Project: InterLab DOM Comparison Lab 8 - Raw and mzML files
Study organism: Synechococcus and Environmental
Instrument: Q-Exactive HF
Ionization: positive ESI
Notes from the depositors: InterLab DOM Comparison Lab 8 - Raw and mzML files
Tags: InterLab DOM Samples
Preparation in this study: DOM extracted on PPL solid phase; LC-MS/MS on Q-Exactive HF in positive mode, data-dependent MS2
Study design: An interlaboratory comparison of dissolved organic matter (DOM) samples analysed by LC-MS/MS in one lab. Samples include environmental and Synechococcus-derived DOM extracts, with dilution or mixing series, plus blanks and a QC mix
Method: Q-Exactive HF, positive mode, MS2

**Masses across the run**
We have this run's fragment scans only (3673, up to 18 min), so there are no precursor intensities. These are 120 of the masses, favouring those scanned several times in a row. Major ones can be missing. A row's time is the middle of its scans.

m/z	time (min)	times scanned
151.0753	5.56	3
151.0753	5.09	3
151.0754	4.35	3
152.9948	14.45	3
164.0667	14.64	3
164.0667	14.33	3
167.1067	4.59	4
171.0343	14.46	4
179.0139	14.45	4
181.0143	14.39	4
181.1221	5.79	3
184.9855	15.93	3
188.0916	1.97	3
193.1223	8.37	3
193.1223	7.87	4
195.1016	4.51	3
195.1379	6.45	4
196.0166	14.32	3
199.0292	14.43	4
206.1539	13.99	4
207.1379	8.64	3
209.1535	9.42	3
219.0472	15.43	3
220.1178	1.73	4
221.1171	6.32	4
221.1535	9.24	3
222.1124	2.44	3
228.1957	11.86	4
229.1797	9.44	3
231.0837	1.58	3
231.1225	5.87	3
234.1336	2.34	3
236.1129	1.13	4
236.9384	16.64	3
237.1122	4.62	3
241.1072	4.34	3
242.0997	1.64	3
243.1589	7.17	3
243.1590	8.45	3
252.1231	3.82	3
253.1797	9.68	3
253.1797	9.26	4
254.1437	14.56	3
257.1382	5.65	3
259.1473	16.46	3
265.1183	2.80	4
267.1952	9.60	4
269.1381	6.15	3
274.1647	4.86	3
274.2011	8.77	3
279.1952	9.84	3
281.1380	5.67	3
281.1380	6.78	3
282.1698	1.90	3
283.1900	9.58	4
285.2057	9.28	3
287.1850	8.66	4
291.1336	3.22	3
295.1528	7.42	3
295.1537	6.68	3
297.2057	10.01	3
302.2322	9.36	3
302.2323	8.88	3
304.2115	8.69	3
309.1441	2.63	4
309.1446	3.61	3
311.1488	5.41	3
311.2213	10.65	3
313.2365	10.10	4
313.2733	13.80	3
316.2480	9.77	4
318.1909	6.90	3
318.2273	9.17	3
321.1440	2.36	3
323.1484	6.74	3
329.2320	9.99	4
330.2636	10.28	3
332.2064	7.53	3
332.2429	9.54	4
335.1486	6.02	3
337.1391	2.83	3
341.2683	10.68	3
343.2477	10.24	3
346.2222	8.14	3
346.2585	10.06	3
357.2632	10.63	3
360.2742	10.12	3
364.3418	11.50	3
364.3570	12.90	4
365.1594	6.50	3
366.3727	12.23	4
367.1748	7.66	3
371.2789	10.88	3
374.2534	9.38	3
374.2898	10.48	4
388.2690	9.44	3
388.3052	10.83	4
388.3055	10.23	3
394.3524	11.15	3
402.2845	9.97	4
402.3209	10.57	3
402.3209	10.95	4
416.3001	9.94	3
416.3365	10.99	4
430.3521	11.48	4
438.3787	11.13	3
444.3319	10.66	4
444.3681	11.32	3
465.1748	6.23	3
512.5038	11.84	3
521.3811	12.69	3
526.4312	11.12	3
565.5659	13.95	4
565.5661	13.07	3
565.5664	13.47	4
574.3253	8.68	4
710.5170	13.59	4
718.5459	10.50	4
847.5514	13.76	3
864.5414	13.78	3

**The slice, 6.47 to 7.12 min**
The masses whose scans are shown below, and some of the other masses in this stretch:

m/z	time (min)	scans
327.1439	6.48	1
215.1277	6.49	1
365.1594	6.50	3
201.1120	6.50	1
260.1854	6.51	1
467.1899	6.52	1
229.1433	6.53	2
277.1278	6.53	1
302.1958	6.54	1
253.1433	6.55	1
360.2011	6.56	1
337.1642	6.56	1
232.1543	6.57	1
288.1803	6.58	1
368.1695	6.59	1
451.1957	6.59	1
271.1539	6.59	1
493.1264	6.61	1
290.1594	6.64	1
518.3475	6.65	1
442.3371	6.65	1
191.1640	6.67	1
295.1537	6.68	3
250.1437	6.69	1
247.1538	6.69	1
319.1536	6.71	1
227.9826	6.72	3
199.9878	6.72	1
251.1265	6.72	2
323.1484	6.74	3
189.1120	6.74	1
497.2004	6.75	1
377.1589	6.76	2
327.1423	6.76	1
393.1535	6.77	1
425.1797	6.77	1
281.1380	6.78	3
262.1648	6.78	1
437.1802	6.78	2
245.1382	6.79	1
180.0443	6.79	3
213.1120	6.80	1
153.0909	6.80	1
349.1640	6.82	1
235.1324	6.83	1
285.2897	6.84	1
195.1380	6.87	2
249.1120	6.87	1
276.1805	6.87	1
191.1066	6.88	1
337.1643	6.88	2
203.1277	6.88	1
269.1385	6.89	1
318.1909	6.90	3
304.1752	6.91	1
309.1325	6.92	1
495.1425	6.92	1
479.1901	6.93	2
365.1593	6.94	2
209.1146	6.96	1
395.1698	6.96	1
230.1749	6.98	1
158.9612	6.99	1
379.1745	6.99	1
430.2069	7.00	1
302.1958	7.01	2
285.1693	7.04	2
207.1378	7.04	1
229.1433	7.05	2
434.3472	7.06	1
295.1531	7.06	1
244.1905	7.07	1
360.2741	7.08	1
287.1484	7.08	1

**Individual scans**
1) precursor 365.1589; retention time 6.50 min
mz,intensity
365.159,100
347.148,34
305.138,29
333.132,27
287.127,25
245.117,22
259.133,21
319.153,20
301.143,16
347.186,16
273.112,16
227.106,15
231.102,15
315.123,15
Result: Ion C19H25O7+, likely [M+H]+ of C19H24O7; structure open.
Assigned peaks:
  m/z 227.106 C15H15O2+
  m/z 231.102 C14H15O3+
  m/z 245.117 C15H17O3+
  m/z 259.133 C16H19O3+
  m/z 315.123 C18H19O5+
  m/z 365.159 C19H25O7+ (precursor)

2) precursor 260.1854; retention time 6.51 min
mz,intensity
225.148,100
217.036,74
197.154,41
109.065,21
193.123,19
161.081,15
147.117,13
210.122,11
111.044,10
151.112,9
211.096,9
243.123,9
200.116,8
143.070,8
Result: Ion C13H26NO4+, likely [M+NH4]+ of C13H22O4; structure open.
Assigned peaks:
  m/z 109.065 C7H9O+
  m/z 111.044 C6H7O2+
  m/z 143.070 C7H11O3+
  m/z 147.117 C11H15+
  m/z 151.112 C10H15O+
  m/z 161.081 C7H13O4+ (loss of C6H13N)
  m/z 193.123 C12H17O2+
  m/z 197.154 C12H21O2+ (loss of CH5NO2)
  m/z 225.148 C13H21O3+ (loss of H2O + NH3)

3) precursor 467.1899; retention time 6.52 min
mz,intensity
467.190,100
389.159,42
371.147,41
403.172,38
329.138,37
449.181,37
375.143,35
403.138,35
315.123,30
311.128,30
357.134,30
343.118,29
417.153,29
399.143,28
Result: Ion C23H31O10+, likely [M+H]+ of C23H30O10; structure open.
Assigned peaks:
  m/z 315.123 C18H19O5+
  m/z 357.134 C20H21O6+
  m/z 403.138 C21H23O8+
  m/z 449.181 C23H29O9+ (loss of H2O)
  m/z 467.190 C23H31O10+ (precursor)

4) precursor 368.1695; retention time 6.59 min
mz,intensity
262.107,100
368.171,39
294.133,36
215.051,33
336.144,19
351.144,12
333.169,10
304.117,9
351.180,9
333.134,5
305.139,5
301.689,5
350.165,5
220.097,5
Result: Tentative composition C18H26NO7+.
Assigned peaks:
  m/z 220.097 C12H14NO3+
  m/z 262.107 C14H16NO4+
  m/z 305.139 C17H21O5+ (loss of CH5NO2)
  m/z 333.134 C18H21O6+ (loss of H2O + NH3)
  m/z 336.144 C17H22NO6+ (loss of CH4O)
  m/z 351.144 C18H23O7+ (loss of NH3)
  m/z 368.171 C18H26NO7+ (precursor)

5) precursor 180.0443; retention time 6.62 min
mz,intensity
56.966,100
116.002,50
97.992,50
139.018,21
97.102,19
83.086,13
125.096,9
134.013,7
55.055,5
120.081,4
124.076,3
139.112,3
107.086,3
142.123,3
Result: Reads as calcium adduct ion (CaC6H10N3O+).

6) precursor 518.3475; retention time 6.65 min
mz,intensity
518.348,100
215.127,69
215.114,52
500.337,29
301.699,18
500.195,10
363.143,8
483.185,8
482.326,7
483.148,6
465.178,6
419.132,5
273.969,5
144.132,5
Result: Tentative composition C30H48NO6+.

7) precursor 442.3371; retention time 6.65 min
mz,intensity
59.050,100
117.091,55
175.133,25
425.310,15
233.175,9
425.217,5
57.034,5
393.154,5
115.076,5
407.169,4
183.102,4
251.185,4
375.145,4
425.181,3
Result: Likely PPG (7), CC(O)COC(C)COC(C)COC(C)COC(C)COC(C)COC(C)CO (C21H44O8, [M+NH4]+). Likely class: Organooxygen compounds.
Assigned peaks:
  m/z 57.034 C3H5O+
  m/z 59.050 C3H7O+
  m/z 115.076 C6H11O2+
  m/z 117.091 C6H13O2+
  m/z 175.133 C9H19O3+
  m/z 183.102 C10H15O3+
  m/z 233.175 C12H25O4+
  m/z 425.310 C21H45O8+ (loss of NH3)
Structure candidates for C21H44O8 [M+NH4]+, most likely first:
  0.83 PPG (7), CC(O)COC(C)COC(C)COC(C)COC(C)COC(C)COC(C)CO
  0.03 CC(O)COCC(C)OCC(C)OCC(C)OCC(C)OCC(C)OCC(C)O
  0.14 not listed

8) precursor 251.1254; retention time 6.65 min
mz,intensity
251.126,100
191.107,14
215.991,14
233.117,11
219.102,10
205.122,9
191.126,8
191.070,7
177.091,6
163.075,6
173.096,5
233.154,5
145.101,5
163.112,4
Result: Tentative composition C12H20NaO4+.
Assigned peaks:
  m/z 145.101 C11H13+
  m/z 163.075 C10H11O2+
  m/z 163.112 C11H15O+
  m/z 173.096 C12H13O+
  m/z 177.091 C11H13O2+
  m/z 191.107 C12H15O2+
  m/z 251.126 C12H20NaO4+ (precursor)

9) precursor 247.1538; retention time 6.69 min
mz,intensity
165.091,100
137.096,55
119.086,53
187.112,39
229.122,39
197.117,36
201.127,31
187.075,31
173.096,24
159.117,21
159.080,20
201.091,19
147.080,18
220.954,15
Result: Ion C12H23O5+, likely [M+H]+ of C12H22O5; structure open.

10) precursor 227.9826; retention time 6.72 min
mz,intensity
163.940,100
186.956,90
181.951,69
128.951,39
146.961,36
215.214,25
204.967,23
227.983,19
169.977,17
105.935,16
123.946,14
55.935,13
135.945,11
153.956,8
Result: Likely inorganic or metal-containing ion.

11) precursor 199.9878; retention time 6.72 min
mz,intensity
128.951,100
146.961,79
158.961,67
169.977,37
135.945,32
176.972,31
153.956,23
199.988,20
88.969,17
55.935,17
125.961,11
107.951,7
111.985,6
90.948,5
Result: Likely inorganic or metal-containing ion.

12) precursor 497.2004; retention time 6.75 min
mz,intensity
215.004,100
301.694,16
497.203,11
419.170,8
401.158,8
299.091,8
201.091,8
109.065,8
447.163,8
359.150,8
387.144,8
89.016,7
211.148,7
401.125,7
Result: Fragments with one fitting formula: 109.065 C7H9O+.

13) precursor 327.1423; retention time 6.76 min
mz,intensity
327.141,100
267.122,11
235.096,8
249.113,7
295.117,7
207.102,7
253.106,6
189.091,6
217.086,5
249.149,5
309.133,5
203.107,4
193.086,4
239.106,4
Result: Precursor loses H2O to 309.133, CH4O to 295.117, C2H4O2 to 267.122.

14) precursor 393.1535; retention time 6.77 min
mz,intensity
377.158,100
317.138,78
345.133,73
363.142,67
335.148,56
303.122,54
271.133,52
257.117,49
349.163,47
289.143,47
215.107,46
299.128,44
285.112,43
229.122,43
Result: Composition C20H25O8+; not identified further.
Assigned peaks:
  m/z 215.107 C14H15O2+
  m/z 229.122 C15H17O2+
  m/z 257.117 C16H17O3+
  m/z 271.133 C17H19O3+
  m/z 285.112 C17H17O4+
  m/z 299.128 C18H19O4+ (loss of C2H6O4)
  m/z 345.133 C19H21O6+ (loss of CH4O2)

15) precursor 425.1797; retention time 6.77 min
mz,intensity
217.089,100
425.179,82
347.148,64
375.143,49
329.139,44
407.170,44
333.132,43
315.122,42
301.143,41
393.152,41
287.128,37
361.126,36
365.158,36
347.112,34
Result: Precursor loses H2O to 407.170.

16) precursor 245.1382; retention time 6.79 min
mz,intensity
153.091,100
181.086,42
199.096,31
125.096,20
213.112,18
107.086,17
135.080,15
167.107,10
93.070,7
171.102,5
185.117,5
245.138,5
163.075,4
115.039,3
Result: [M+H]+ of C12H20O5; a weak lead is dimethyl 4-oxodecanedioate, COC(=O)CCCCCC(=O)CCC(=O)OC or something close to it.
Assigned peaks:
  m/z 93.070 C7H9+
  m/z 107.086 C8H11+
  m/z 125.096 C8H13O+
  m/z 135.080 C9H11O+
  m/z 153.091 C9H13O2+ (loss of C3H8O3)
  m/z 163.075 C10H11O2+
  m/z 167.107 C10H15O2+ (loss of C2H6O3)
  m/z 171.102 C9H15O3+ (loss of C3H6O2)
  m/z 181.086 C10H13O3+
  m/z 185.117 C10H17O3+ (loss of C2H4O2)
  m/z 199.096 C10H15O4+ (loss of C2H6O)
  m/z 213.112 C11H17O4+ (loss of CH4O)
  m/z 245.138 C12H21O5+ (precursor)
Structure candidates for C12H20O5 [M+H]+, most likely first:
  0.38 dimethyl 4-oxodecanedioate, COC(=O)CCCCCC(=O)CCC(=O)OC
  0.04 dimethyl 5-oxodecanedioate, COC(=O)CCCCC(=O)CCCC(=O)OC
  0.03 dimethyl 2-(3-oxobutyl)hexanedioate, COC(=O)CCCC(CCC(C)=O)C(=O)OC
  0.55 not listed

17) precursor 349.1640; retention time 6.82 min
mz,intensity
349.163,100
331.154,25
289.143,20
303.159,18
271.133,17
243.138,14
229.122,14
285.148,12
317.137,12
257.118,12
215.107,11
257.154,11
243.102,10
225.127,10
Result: Precursor loses H2O to 331.154, CH2O2 to 303.159, C2H4O2 to 289.143, CH2O2 + H2O to 285.148.

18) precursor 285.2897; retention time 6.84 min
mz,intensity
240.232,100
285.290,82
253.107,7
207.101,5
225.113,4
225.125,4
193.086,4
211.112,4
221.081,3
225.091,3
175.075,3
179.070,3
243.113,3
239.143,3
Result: Likely N-[3-(Dimethylamino)propyl]dodecanamide, CCCCCCCCCCCC(=O)NCCCN(C)C or a close isomer (C17H36N2O, [M+H]+).
Assigned peaks:
  m/z 240.232 C15H30NO+ (loss of C2H7N)
  m/z 285.290 C17H37N2O+ (precursor)
Structure candidates for C17H36N2O [M+H]+, most likely first:
  0.20 N-[3-(Dimethylamino)propyl]dodecanamide, CCCCCCCCCCCC(=O)NCCCN(C)C
  0.80 not listed

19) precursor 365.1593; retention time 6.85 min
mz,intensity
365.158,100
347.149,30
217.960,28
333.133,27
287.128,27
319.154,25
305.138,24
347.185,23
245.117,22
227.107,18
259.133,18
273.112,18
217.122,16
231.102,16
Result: Ion C19H25O7+, likely [M+H]+ of C19H24O7; structure open.
Assigned peaks:
  m/z 217.122 C14H17O2+
  m/z 227.107 C15H15O2+
  m/z 231.102 C14H15O3+
  m/z 245.117 C15H17O3+
  m/z 259.133 C16H19O3+
  m/z 273.112 C16H17O4+ (loss of C3H8O3)
  m/z 287.128 C17H19O4+ (loss of C2H6O3)
  m/z 305.138 C17H21O5+ (loss of C2H4O2)
  m/z 319.154 C18H23O5+ (loss of CH2O2)
  m/z 347.149 C19H23O6+ (loss of H2O)
  m/z 365.158 C19H25O7+ (precursor)

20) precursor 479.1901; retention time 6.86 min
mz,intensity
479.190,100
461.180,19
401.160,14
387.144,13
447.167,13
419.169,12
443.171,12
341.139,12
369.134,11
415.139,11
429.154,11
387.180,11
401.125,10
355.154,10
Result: Tentative composition C24H31O10+.
Assigned peaks:
  m/z 341.139 C20H21O5+
  m/z 355.154 C21H23O5+
  m/z 369.134 C21H21O6+
  m/z 387.144 C21H23O7+ (loss of C3H8O3)
  m/z 387.180 C22H27O6+ (loss of C2H4O4)
  m/z 401.125 C21H21O8+
  m/z 401.160 C22H25O7+ (loss of C2H6O3)
  m/z 415.139 C22H23O8+
  m/z 429.154 C23H25O8+
  m/z 443.171 C24H27O8+ (loss of 2 H2O)
  m/z 447.167 C23H27O9+ (loss of CH4O)
  m/z 461.180 C24H29O9+ (loss of H2O)
  m/z 479.190 C24H31O10+ (precursor)

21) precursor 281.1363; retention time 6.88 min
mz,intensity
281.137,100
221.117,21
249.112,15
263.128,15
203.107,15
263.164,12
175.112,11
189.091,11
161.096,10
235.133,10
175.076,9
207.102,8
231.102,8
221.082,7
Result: Ion C13H22NaO5+, likely [M+Na]+ of C13H22O5; structure open. Another ion of the same compound would help confirm this.
Assigned peaks:
  m/z 161.096 C11H13O+
  m/z 175.076 C11H11O2+
  m/z 175.112 C12H15O+
  m/z 189.091 C12H13O2+
  m/z 203.107 C13H15O2+
  m/z 207.102 C12H15O3+
  m/z 221.117 C13H17O3+
  m/z 281.137 C13H22NaO5+ (precursor)

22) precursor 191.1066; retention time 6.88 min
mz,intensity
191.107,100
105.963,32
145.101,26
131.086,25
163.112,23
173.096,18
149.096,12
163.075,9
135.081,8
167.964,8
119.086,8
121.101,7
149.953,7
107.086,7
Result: Composition C12H15O2+; not identified further.
Assigned peaks:
  m/z 107.086 C8H11+ (loss of C4H4O2)
  m/z 119.086 C9H11+ (loss of C3H4O2)
  m/z 121.101 C9H13+ (loss of C3H2O2)
  m/z 131.086 C10H11+ (loss of C2H4O2)
  m/z 135.081 C9H11O+ (loss of C3H4O)
  m/z 145.101 C11H13+ (loss of CH2O2)
  m/z 149.096 C10H13O+ (loss of C2H2O)
  m/z 163.075 C10H11O2+ (loss of C2H4)
  m/z 163.112 C11H15O+ (loss of CO)
  m/z 173.096 C12H13O+ (loss of H2O)
  m/z 191.107 C12H15O2+ (precursor)

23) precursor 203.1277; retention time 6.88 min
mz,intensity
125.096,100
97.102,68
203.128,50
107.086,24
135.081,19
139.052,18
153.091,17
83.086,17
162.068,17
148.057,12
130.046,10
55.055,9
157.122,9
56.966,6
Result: [M+H]+ of C10H18O4; a weak lead is COC(=O)CCCCCCCC(=O)O or something close to it.
Assigned peaks:
  m/z 55.055 C4H7+
  m/z 83.086 C6H11+
  m/z 97.102 C7H13+
  m/z 107.086 C8H11+
  m/z 125.096 C8H13O+ (loss of C2H6O3)
  m/z 135.081 C9H11O+
  m/z 153.091 C9H13O2+
  m/z 157.122 C9H17O2+ (loss of CH2O2)
  m/z 203.128 C10H19O4+ (precursor)
Structure candidates for C10H18O4 [M+H]+, most likely first:
  0.38 COC(=O)CCCCCCCC(=O)O
  0.09 Sebacic acid, O=C(O)CCCCCCCCC(=O)O
  0.53 not listed

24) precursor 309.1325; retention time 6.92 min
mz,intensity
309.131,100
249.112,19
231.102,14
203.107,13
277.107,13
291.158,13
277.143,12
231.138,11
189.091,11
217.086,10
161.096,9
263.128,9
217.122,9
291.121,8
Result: Precursor loses CH4O to 277.107, CH2O2 to 263.128, C2H4O2 to 249.112. Candidate ion formulas, none certain: C16H21O6+ 0.82. Top candidate: [M+H]+ of C16H20O6. Assuming C16H21O6+: assigned ions: 277.107 C15H17O5+, 263.128 C15H19O4+, 249.112 C14H17O4+, 231.138 C15H19O2+, 231.102 C14H15O3+, 217.122 C14H17O2+, 217.086 C13H13O3+, 203.107 C13H15O2+, 189.091 C12H13O2+, 161.096 C11H13O+.

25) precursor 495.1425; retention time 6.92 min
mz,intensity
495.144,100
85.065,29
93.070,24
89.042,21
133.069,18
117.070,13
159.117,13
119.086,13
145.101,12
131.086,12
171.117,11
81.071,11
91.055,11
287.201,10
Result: Fragments with one fitting formula: 171.117 C13H15+, 145.101 C11H13+, 131.086 C10H11+, 119.086 C9H11+, 117.070 C9H9+, 93.070 C7H9+, 91.055 C7H7+, 85.065 C5H9O+. Candidate ion formulas, none certain: C22H27N2O9S+ 0.30.

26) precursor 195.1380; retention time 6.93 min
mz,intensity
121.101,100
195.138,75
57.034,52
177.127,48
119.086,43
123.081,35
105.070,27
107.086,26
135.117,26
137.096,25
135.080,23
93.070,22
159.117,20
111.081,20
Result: Composition C12H19O2+; not identified further.
Assigned peaks:
  m/z 57.034 C3H5O+
  m/z 93.070 C7H9+
  m/z 105.070 C8H9+ (loss of C4H10O2)
  m/z 107.086 C8H11+ (loss of C4H8O2)
  m/z 111.081 C7H11O+ (loss of C5H8O)
  m/z 119.086 C9H11+ (loss of C3H8O2)
  m/z 121.101 C9H13+ (loss of C3H6O2)
  m/z 123.081 C8H11O+ (loss of C4H8O)
  m/z 135.080 C9H11O+ (loss of C3H8O)
  m/z 135.117 C10H15+ (loss of C2H4O2)
  m/z 137.096 C9H13O+ (loss of C3H6O)
  m/z 159.117 C12H15+ (loss of 2 H2O)
  m/z 177.127 C12H17O+ (loss of H2O)
  m/z 195.138 C12H19O2+ (precursor)

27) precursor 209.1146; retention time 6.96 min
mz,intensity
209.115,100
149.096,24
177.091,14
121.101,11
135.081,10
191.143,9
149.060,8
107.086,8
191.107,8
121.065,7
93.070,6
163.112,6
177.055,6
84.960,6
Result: Ion C10H18NaO3+, likely [M+Na]+ of C10H18O3; structure open.
Assigned peaks:
  m/z 93.070 C7H9+
  m/z 107.086 C8H11+
  m/z 121.065 C8H9O+
  m/z 121.101 C9H13+
  m/z 135.081 C9H11O+
  m/z 149.096 C10H13O+
  m/z 209.115 C10H18NaO3+ (precursor)

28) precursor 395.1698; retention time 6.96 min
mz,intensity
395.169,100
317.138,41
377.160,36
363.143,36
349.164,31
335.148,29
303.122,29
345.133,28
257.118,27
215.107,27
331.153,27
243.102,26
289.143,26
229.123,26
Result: Ion C20H27O8+, likely [M+H]+ of C20H26O8; structure open.
Assigned peaks:
  m/z 215.107 C14H15O2+
  m/z 229.123 C15H17O2+
  m/z 243.102 C15H15O3+
  m/z 257.118 C16H17O3+
  m/z 345.133 C19H21O6+
  m/z 349.164 C19H25O6+ (loss of CH2O2)
  m/z 377.160 C20H25O7+ (loss of H2O)
  m/z 395.169 C20H27O8+ (precursor)

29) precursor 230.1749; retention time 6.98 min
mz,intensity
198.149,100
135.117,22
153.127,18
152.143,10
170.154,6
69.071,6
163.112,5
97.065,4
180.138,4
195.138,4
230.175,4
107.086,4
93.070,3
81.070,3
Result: Ion C12H24NO3+, likely [M+H]+ of C12H23NO3; structure open. Likely class: Fatty Acyls.
Assigned peaks:
  m/z 69.071 C5H9+
  m/z 97.065 C6H9O+
  m/z 135.117 C10H15+
  m/z 152.143 C10H18N+ (loss of C2H6O3)
  m/z 153.127 C10H17O+ (loss of C2H7NO2)
  m/z 163.112 C11H15O+
  m/z 170.154 C10H20NO+ (loss of C2H4O2)
  m/z 180.138 C11H18NO+
  m/z 198.149 C11H20NO2+ (loss of CH4O)
  m/z 230.175 C12H24NO3+ (precursor)

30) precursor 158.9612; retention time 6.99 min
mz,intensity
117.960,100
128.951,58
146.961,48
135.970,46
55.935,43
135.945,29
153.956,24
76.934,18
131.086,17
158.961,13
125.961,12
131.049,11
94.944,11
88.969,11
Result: Likely inorganic or metal-containing ion.

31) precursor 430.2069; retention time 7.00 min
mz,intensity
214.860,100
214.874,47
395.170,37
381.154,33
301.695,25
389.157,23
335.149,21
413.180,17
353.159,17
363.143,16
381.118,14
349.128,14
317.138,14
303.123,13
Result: Ion C20H32NO9+, likely [M+NH4]+ of C20H28O9; structure open.

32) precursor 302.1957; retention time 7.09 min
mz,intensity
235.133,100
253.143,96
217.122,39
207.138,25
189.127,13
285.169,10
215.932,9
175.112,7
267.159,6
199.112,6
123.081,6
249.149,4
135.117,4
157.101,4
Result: Composition C15H28NO5+; not identified further.
Assigned peaks:
  m/z 123.081 C8H11O+
  m/z 135.117 C10H15+
  m/z 175.112 C12H15O+
  m/z 189.127 C13H17O+
  m/z 199.112 C14H15O+
  m/z 207.138 C13H19O2+
  m/z 217.122 C14H17O2+
  m/z 235.133 C14H19O3+
  m/z 249.149 C15H21O3+ (loss of 2 H2O + NH3)
  m/z 253.143 C14H21O4+
  m/z 267.159 C15H23O4+ (loss of H2O + NH3)
  m/z 285.169 C15H25O5+ (loss of NH3)

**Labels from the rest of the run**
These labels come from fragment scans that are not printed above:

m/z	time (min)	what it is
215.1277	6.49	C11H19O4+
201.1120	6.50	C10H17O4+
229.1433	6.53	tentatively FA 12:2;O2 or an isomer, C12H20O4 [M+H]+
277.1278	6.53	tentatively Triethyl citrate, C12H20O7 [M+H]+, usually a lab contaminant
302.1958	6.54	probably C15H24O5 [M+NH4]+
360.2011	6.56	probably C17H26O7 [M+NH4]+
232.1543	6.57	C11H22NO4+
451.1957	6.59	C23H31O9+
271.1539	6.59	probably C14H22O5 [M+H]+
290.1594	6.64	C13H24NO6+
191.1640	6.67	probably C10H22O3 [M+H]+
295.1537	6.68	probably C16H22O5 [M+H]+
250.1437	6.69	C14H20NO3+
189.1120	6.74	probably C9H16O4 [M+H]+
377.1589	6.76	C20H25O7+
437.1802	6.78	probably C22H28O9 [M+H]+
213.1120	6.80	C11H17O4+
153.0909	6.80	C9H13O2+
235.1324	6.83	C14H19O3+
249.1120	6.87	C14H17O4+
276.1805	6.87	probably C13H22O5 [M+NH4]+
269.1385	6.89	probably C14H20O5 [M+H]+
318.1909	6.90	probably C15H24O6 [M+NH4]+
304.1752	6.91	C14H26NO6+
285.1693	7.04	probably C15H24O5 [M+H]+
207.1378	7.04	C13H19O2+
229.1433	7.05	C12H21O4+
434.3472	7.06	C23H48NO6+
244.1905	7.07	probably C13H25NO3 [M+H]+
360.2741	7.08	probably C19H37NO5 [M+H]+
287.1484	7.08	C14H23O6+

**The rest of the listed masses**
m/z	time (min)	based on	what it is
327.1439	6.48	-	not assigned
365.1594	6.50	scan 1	probably C19H24O7 [M+H]+
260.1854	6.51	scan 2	probably C13H22O4 [M+NH4]+
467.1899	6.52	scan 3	probably C23H30O10 [M+H]+
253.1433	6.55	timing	probably [M+H-H2O]+ of the molecule that gives 271.1539 (C14H22O5)
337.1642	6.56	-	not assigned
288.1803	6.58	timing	probably [M+NH4]+ of the molecule that gives 271.1539 (C14H22O5)
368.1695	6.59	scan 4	tentatively C18H26NO7+
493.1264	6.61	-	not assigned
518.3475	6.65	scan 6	tentatively C30H48NO6+
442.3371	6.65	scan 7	likely PPG (7), C21H44O8 [M+NH4]+, usually a lab contaminant
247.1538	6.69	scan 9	probably C12H22O5 [M+H]+
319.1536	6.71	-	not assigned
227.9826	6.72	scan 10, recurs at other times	probably an inorganic or metal-containing ion (perhaps background, or a peak's tail)
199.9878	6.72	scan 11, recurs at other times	probably an inorganic or metal-containing ion (perhaps background, or a peak's tail)
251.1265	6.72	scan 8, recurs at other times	tentatively C12H20NaO4+ (perhaps background, or a peak's tail)
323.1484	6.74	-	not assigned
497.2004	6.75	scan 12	not assigned
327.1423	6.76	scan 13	not assigned
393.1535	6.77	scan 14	C20H25O8+
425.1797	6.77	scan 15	not assigned
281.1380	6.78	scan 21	probably C13H22O5 [M+Na]+
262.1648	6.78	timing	probably [M+NH4]+ of the molecule that gives 245.1382 (tentatively dimethyl 4-oxodecanedioate or an isomer)
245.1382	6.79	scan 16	tentatively dimethyl 4-oxodecanedioate or an isomer, C12H20O5 [M+H]+
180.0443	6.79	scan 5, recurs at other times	probably a calcium adduct ion (perhaps background, or a peak's tail)
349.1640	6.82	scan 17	not assigned
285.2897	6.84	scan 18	likely N-[3-(Dimethylamino)propyl]dodecanamide or an isomer, C17H36N2O [M+H]+, usually a lab contaminant
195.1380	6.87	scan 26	C12H19O2+
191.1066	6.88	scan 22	C12H15O2+
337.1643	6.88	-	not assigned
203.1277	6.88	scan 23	tentatively COC(=O)CCCCCCCC(=O)O or an isomer, C10H18O4 [M+H]+
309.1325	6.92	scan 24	not assigned
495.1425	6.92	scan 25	not assigned
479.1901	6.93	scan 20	tentatively C24H31O10+
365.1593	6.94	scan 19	probably C19H24O7 [M+H]+
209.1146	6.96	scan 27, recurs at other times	probably C10H18O3 [M+Na]+ (perhaps background, or a peak's tail)
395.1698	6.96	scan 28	probably C20H26O8 [M+H]+
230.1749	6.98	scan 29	probably C12H23NO3 [M+H]+
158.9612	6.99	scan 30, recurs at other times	probably an inorganic or metal-containing ion (perhaps background, or a peak's tail)
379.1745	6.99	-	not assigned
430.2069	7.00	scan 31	probably C20H28O9 [M+NH4]+
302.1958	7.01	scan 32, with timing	probably [M+NH4]+ of the molecule that gives 285.1693 (C15H24O5)
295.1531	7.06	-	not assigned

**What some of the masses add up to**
- At 6.59 min, 3 masses probably come from one molecule, C14H22O5: 271.1539 [M+H]+, 288.1803 [M+NH4]+ and 253.1433 [M+H-H2O]+.
- At 6.79 min, 2 masses probably come from one molecule, tentatively dimethyl 4-oxodecanedioate or an isomer (C12H20O5): 245.1382 [M+H]+ and 262.1648 [M+NH4]+.
- At 7.04 min, 2 masses probably come from one molecule, C15H24O5: 285.1693 [M+H]+ and 302.1958 [M+NH4]+.